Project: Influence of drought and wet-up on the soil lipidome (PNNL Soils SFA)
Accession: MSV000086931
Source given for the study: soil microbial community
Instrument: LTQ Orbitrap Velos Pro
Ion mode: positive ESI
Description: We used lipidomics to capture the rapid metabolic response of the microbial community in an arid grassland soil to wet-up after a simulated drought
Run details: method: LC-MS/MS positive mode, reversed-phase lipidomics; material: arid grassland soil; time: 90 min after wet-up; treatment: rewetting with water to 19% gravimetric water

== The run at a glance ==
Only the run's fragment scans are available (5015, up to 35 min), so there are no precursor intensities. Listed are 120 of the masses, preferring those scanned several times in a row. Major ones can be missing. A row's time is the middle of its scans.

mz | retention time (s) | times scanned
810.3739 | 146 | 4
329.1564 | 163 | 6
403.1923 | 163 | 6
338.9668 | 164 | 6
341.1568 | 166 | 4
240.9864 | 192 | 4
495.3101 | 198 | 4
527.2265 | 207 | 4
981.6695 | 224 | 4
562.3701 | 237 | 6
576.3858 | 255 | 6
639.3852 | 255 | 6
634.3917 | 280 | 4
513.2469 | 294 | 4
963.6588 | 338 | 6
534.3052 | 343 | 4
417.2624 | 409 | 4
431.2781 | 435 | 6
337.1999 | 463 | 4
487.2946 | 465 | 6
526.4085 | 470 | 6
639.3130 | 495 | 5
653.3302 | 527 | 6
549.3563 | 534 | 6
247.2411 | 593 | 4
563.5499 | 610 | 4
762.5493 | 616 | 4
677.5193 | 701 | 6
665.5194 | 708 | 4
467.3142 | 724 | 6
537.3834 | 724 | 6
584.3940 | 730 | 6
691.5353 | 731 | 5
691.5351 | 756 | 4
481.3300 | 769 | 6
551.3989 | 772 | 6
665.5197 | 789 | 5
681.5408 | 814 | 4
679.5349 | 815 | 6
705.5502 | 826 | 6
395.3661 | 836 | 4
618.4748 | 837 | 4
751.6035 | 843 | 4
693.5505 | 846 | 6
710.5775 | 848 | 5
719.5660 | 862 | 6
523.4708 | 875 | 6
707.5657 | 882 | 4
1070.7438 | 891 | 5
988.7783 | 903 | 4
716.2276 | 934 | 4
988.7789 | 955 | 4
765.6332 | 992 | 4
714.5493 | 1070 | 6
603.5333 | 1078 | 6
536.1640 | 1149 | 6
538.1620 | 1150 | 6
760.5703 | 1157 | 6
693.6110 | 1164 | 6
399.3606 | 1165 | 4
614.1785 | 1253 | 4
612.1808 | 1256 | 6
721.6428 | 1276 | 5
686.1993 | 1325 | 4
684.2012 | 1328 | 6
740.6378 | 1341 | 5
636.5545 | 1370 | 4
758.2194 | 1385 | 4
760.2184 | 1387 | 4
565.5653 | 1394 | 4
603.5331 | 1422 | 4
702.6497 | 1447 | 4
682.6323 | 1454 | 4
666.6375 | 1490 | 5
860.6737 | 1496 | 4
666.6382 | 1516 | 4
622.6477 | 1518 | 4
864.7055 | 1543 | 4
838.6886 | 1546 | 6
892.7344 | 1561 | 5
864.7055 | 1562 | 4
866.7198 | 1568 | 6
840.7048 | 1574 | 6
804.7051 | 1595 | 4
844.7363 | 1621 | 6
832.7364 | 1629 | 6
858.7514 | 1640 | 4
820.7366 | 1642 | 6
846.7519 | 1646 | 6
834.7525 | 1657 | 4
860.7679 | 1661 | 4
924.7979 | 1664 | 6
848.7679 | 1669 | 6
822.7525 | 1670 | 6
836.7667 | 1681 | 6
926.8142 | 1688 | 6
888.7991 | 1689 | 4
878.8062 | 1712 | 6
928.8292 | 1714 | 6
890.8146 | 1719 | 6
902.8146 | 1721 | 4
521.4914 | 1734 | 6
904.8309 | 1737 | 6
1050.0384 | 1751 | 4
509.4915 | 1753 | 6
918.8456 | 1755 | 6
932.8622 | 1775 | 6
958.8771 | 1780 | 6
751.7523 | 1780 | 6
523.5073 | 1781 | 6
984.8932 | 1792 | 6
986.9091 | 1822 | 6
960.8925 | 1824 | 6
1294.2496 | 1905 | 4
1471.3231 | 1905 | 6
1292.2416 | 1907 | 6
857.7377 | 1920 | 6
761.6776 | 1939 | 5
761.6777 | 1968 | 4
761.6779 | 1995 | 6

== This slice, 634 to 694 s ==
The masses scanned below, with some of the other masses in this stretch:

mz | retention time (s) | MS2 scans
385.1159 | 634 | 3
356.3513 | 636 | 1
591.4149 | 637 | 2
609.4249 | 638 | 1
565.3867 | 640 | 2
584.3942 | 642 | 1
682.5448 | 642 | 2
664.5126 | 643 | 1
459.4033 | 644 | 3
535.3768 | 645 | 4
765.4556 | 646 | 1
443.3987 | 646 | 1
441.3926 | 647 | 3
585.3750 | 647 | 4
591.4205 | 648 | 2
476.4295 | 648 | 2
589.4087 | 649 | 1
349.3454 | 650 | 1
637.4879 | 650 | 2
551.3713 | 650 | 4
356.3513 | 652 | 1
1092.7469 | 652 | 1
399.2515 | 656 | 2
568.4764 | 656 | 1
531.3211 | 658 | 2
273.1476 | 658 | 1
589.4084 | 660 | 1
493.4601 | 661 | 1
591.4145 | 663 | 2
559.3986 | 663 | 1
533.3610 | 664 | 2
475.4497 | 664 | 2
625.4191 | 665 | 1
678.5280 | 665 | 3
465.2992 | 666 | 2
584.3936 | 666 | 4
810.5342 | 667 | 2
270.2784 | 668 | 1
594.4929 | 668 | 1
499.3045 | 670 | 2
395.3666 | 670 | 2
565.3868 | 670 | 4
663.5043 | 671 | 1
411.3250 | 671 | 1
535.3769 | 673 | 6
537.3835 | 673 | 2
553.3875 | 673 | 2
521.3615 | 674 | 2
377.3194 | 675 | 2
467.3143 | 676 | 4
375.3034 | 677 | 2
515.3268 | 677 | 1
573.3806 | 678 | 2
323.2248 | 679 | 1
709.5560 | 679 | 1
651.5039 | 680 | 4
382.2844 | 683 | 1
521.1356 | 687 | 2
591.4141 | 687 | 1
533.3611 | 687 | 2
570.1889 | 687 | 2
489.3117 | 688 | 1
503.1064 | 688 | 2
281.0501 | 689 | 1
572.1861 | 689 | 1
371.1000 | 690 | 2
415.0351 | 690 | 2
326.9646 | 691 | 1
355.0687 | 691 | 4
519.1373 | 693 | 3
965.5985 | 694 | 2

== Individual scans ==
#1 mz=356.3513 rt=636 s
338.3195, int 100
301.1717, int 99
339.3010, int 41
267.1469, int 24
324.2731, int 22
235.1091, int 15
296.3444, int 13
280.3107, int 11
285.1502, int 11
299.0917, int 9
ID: Tentative composition C22H46NO2+.

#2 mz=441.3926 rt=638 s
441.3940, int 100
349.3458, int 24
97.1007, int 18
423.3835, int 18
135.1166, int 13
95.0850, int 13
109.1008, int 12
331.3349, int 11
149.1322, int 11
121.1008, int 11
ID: A weak lead: MG 24:1, C27H52O4, [M+H]+. Confidence 0.67.
Peaks:
  m/z 95.0850 C7H11+
  m/z 97.1007 C7H13+
  m/z 109.1008 C8H13+
  m/z 121.1008 C9H13+
  m/z 135.1166 C10H15+
  m/z 149.1322 C11H17+
  m/z 331.3349 C24H43+
  m/z 349.3458 C24H45O+ (loss of C3H8O3)
  m/z 423.3835 C27H51O3+ (loss of H2O)
  m/z 441.3940 C27H53O4+ precursor

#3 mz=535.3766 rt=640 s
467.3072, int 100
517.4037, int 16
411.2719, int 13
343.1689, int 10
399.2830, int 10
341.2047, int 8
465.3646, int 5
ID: Tentative composition C35H51O4+. A better scan would help confirm this. Some main peaks are unassigned, so the spectrum may be mixed.

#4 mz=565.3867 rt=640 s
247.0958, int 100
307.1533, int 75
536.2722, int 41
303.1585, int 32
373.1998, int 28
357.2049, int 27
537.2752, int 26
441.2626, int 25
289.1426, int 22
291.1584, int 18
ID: Ion C36H53O5+, likely [M+H]+ of C36H52O5; structure open. Confidence 0.73. Likely class: Prenol lipids.
Peaks:
  m/z 247.0958 C14H15O4+
  m/z 289.1426 C17H21O4+
  m/z 291.1584 C17H23O4+
  m/z 303.1585 C18H23O4+
  m/z 307.1533 C17H23O5+
  m/z 357.2049 C22H29O4+
  m/z 373.1998 C22H29O5+
  m/z 441.2626 C27H37O5+

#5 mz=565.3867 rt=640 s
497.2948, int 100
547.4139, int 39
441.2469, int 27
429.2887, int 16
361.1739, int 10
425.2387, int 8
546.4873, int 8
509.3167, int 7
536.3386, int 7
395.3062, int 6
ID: Composition C36H53O5+; not identified further. A better scan would help confirm this. Some main peaks are unassigned, so the spectrum may be mixed.

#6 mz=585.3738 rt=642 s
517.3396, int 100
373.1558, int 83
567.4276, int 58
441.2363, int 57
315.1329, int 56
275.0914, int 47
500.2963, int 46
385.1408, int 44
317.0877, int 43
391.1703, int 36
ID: Tentative composition C35H53O7+. A better scan would help confirm this. Some main peaks are unassigned, so the spectrum may be mixed.

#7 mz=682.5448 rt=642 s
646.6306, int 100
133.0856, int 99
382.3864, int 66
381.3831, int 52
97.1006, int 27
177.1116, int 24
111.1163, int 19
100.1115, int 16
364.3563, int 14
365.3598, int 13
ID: Reads as inorganic or metal-containing ion. A better scan would help confirm this. Confidence 0.78.

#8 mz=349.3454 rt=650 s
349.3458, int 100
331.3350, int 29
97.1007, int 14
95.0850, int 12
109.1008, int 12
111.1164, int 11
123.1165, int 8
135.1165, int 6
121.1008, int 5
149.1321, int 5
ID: Composition C24H45O+; not identified further. Confidence 1.00.
Peaks:
  m/z 95.0850 C7H11+
  m/z 97.1007 C7H13+
  m/z 109.1008 C8H13+
  m/z 111.1164 C8H15+
  m/z 121.1008 C9H13+
  m/z 123.1165 C9H15+
  m/z 135.1165 C10H15+
  m/z 149.1321 C11H17+
  m/z 331.3350 C24H43+ (loss of H2O)
  m/z 349.3458 C24H45O+ precursor

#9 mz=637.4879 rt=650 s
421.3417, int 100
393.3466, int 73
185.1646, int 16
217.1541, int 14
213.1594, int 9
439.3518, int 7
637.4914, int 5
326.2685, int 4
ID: Tentative formulas, best first: C35H65N4O6+, score 0.10.

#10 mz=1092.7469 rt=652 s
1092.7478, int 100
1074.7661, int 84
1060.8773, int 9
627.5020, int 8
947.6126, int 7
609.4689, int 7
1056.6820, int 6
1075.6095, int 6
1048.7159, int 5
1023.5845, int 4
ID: Tentative composition C53H98N13O11+.

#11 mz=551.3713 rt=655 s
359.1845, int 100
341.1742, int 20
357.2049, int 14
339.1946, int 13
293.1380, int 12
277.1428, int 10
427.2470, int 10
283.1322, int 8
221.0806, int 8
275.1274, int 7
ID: Tentative composition C35H51O5+. Confidence 0.76.
Peaks:
  m/z 221.0806 C12H13O4+
  m/z 275.1274 C16H19O4+
  m/z 277.1428 C16H21O4+
  m/z 283.1322 C18H19O3+
  m/z 293.1380 C16H21O5+
  m/z 339.1946 C22H27O3+
  m/z 341.1742 C21H25O4+
  m/z 357.2049 C22H29O4+
  m/z 359.1845 C21H27O5+
  m/z 427.2470 C26H35O5+

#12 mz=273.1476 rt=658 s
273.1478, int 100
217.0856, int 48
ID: Tentative composition C17H21O3+. Confidence 0.77.
Peaks:
  m/z 217.0856 C13H13O3+ (loss of C4H8)
  m/z 273.1478 C17H21O3+ precursor

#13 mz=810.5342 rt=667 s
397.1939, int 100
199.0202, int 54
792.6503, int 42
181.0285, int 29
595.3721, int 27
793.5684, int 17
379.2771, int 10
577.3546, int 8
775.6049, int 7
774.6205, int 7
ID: Composition C44H76NO12+; not identified further. A better scan would help confirm this. Confidence 0.98.
Peaks:
  m/z 397.1939 C31H25+
  m/z 577.3546 C29H53O11+
  m/z 595.3721 C32H53NO9+•

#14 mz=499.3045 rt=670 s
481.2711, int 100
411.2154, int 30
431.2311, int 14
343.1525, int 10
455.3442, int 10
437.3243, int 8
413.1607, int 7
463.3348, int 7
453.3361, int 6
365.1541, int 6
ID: Composition C30H43O6+; not identified further. A better scan would help confirm this. Some main peaks are unassigned, so the spectrum may be mixed.

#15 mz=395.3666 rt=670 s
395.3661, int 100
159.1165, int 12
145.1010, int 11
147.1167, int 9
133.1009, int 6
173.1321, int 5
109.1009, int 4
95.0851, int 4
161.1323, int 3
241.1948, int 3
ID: Tentative composition C29H47+. Confidence 0.88. Likely class: Steroids and steroid derivatives.
Peaks:
  m/z 95.0851 C7H11+
  m/z 109.1009 C8H13+
  m/z 133.1009 C10H13+
  m/z 145.1010 C11H13+
  m/z 147.1167 C11H15+
  m/z 159.1165 C12H15+
  m/z 161.1323 C12H17+
  m/z 173.1321 C13H17+
  m/z 241.1948 C18H25+
  m/z 395.3661 C29H47+ precursor
Candidates, with the chance of each:
  Ikshusterol, CCC(CCC(C)C1CCC2C3C(O)C=C4CC(O)CCC4(C)C3CCC12C)C(C)C as [M+H-2H2O]+ (0.19)
  Stigmast-4-ene-3,6-diol, CCC(CCC(C)C1CCC2C3CC(O)C4=CC(O)CCC4(C)C3CCC12C)C(C)C as [M+H-2H2O]+ (0.04)
  CCC(CCC(C)C1CCC2C3C=CC4=CC=CCC4(C)C3CCC12C)C(C)C as [M+H]+ (0.04)
  none of these (0.73)

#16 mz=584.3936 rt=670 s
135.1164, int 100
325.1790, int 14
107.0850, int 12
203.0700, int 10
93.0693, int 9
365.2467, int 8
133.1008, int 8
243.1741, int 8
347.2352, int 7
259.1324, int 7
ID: Tentative formulas, best first: C35H54NO6+, score 0.76. If C35H54NO6+: fragment formulas: 365.2467 C25H33O2+, 347.2352 C25H31O+, 325.1790 C21H25O3+, 259.1324 C16H19O3+, 243.1741 C17H23O+, 203.0700 C12H11O3+, 135.1164 C10H15+, 133.1008 C10H13+, 107.0850 C8H11+, 93.0693 C7H9+.

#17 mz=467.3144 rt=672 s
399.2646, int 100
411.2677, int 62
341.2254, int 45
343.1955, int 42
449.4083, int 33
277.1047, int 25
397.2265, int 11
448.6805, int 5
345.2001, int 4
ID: Tentative composition C30H43O4+. A better scan would help confirm this.

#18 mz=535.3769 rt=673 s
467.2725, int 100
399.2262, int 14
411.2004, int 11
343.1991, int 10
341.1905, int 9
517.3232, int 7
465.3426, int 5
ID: Tentative composition C35H51O4+. A better scan would help confirm this. Some main peaks are unassigned, so the spectrum may be mixed.

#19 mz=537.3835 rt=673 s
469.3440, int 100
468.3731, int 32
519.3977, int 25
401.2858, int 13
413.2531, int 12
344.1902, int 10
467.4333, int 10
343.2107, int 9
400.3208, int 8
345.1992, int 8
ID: Tentative composition C35H51O4+. What was isolated is the M+2 isotope of that ion. Confidence 0.61.

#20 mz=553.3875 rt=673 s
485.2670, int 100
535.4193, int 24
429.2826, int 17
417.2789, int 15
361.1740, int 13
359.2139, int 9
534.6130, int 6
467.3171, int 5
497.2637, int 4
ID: Composition C35H53O5+; not identified further. A better scan would help confirm this. Some main peaks are unassigned, so the spectrum may be mixed.

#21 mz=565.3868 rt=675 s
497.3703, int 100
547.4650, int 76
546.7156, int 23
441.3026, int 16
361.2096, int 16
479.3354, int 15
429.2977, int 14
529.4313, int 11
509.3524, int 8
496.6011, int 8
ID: Tentative composition C36H53O5+. A better scan would help confirm this. Some main peaks are unassigned, so the spectrum may be mixed.

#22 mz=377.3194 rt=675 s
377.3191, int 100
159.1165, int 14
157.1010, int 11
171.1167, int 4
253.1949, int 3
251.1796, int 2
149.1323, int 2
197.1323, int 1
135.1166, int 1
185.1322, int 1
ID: Tentative composition C28H41+. Confidence 0.75.
Peaks:
  m/z 135.1166 C10H15+
  m/z 149.1323 C11H17+
  m/z 157.1010 C12H13+
  m/z 159.1165 C12H15+
  m/z 171.1167 C13H15+
  m/z 185.1322 C14H17+
  m/z 197.1323 C15H17+
  m/z 251.1796 C19H23+
  m/z 253.1949 C19H25+
  m/z 377.3191 C28H41+ precursor

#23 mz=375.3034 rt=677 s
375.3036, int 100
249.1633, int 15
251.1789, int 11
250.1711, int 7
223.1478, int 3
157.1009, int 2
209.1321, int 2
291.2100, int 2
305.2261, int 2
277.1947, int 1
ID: Composition C28H39+; not identified further. A better scan would help confirm this. Confidence 0.93.
Peaks:
  m/z 157.1009 C12H13+
  m/z 209.1321 C16H17+
  m/z 223.1478 C17H19+
  m/z 249.1633 C19H21+
  m/z 250.1711 C19H22+•
  m/z 251.1789 C19H23+
  m/z 277.1947 C21H25+ (loss of C7H14)
  m/z 291.2100 C22H27+ (loss of C6H12)
  m/z 305.2261 C23H29+ (loss of C5H10)
  m/z 375.3036 C28H39+ precursor

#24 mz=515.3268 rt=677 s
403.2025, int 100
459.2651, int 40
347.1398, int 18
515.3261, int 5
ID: Ion C31H48O4P+, likely [M+H]+ of C31H47O4P; structure open. Confidence 0.85.
Peaks:
  m/z 347.1398 C19H24O4P+
  m/z 403.2025 C23H32O4P+
  m/z 459.2651 C27H40O4P+ (loss of C4H8)
  m/z 515.3261 C31H48O4P+ precursor

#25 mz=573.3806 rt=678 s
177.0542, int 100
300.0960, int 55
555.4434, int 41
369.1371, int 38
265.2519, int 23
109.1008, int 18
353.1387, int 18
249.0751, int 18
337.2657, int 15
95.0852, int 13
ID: By mass alone: 109.1008 C8H13+, 95.0852 C7H11+.

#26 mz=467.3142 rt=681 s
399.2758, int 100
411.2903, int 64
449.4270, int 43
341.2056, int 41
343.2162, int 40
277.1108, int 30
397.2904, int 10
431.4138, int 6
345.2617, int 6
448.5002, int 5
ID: Tentative composition C30H43O4+. A better scan would help confirm this. Some main peaks are unassigned, so the spectrum may be mixed.

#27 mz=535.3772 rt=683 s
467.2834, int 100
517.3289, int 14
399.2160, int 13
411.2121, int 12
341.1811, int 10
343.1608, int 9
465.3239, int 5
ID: Tentative composition C35H51O4+. A better scan would help confirm this. Some main peaks are unassigned, so the spectrum may be mixed.

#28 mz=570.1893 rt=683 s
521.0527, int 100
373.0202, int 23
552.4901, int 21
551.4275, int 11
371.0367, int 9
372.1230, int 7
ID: Tentative composition C28H32N3O8S+. Some main peaks are unassigned, so the spectrum may be mixed.

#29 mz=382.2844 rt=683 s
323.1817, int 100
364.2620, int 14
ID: Tentative composition C24H36N3O+. A better scan would help confirm this. Some main peaks are unassigned, so the spectrum may be mixed.

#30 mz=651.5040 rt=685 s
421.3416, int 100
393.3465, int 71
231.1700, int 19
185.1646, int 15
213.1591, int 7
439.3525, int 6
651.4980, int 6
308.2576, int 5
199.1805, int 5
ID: Tentative composition C36H67N4O6+. Confidence 0.64.
Peaks:
  m/z 185.1646 C10H21N2O+
  m/z 199.1805 C11H23N2O+
  m/z 213.1591 C11H21N2O2+
  m/z 231.1700 C11H23N2O3+
  m/z 308.2576 C19H34NO2+
  m/z 393.3465 C24H45N2O2+
  m/z 421.3416 C25H45N2O3+
  m/z 439.3525 C25H47N2O4+
  m/z 651.4980 C36H67N4O6+ precursor

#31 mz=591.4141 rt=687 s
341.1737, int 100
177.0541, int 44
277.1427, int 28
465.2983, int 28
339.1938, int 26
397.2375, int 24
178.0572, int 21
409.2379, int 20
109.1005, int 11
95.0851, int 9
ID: Tentative formulas, best first: C37H55N2O4+, score 0.26. By mass alone: 109.1005 C8H13+, 95.0851 C7H11+.

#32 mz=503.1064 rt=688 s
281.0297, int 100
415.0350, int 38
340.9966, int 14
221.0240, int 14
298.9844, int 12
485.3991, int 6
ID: Reads as siloxane background ion. A better scan would help confirm this. Confidence 0.93.

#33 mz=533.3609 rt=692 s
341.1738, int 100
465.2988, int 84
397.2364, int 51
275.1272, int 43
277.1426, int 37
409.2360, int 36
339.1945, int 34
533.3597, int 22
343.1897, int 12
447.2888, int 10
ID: Tentative composition C35H49O4+. Confidence 0.87.
Peaks:
  m/z 275.1272 C16H19O4+
  m/z 277.1426 C16H21O4+
  m/z 339.1945 C22H27O3+
  m/z 341.1738 C21H25O4+
  m/z 343.1897 C21H27O4+
  m/z 397.2364 C25H33O4+
  m/z 409.2360 C26H33O4+
  m/z 447.2888 C30H39O3+ (loss of C5H10O)
  m/z 465.2988 C30H41O4+ (loss of C5H8)
  m/z 533.3597 C35H49O4+ precursor

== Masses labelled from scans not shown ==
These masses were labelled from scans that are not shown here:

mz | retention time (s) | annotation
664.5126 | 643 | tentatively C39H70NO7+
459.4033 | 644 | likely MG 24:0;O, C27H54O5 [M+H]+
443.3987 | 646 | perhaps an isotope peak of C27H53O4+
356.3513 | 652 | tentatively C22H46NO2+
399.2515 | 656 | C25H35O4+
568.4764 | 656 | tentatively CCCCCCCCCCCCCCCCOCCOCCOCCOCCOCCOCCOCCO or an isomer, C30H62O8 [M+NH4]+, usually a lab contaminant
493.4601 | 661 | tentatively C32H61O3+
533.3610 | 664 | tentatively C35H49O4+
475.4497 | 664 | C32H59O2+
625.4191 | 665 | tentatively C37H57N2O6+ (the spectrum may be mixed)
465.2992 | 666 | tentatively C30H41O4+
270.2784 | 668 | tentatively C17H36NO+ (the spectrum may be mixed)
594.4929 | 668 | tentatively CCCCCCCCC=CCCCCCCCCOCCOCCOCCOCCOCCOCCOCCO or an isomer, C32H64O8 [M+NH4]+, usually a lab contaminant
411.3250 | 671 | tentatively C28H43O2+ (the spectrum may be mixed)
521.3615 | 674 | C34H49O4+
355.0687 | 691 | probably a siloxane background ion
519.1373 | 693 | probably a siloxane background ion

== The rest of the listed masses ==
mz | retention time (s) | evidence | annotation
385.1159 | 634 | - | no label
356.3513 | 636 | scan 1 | tentatively C22H46NO2+
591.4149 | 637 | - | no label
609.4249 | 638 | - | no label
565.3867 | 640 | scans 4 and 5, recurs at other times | probably C36H52O5 [M+H]+ (perhaps background, or a peak's tail)
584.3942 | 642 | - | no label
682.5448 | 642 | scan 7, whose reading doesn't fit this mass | no label
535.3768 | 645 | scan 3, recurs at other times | tentatively C35H51O4+ (the spectrum may be mixed) (perhaps background, or a peak's tail)
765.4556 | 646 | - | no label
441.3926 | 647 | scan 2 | tentatively MG 24:1, C27H52O4 [M+H]+
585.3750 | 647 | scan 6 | tentatively C35H53O7+ (the spectrum may be mixed)
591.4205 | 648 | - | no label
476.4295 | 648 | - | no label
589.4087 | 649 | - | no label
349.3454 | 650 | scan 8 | C24H45O+
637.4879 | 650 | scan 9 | no label
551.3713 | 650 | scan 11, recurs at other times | tentatively C35H51O5+ (perhaps background, or a peak's tail)
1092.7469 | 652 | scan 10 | tentatively C53H98N13O11+
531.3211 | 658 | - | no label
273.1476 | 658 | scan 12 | tentatively C17H21O3+
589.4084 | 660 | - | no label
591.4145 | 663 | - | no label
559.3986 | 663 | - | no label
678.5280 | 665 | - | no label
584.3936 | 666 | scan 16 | no label
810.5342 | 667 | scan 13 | probably C44H76NO12+
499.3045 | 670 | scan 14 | probably C30H43O6+ (the spectrum may be mixed)
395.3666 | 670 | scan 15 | tentatively C29H47+
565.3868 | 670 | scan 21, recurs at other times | tentatively C36H53O5+ (the spectrum may be mixed) (perhaps background, or a peak's tail)
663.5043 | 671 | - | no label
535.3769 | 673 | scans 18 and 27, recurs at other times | tentatively C35H51O4+ (the spectrum may be mixed) (perhaps background, or a peak's tail)
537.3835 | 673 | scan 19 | perhaps an isotope peak of C35H51O4+
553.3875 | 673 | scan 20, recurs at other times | probably C35H53O5+ (the spectrum may be mixed) (perhaps background, or a peak's tail)
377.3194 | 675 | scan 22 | tentatively C28H41+
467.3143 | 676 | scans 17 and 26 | tentatively C30H43O4+
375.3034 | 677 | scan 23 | probably C28H39+
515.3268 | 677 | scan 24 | probably C31H47O4P [M+H]+
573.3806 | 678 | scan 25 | no label
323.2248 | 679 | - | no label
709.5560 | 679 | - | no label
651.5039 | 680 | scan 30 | tentatively C36H67N4O6+
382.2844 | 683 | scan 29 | tentatively C24H36N3O+ (the spectrum may be mixed)
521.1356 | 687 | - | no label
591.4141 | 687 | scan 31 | no label
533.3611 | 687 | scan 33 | tentatively C35H49O4+
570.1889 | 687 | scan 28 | tentatively C28H32N3O8S+ (the spectrum may be mixed)
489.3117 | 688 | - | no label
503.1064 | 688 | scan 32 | probably a siloxane background ion
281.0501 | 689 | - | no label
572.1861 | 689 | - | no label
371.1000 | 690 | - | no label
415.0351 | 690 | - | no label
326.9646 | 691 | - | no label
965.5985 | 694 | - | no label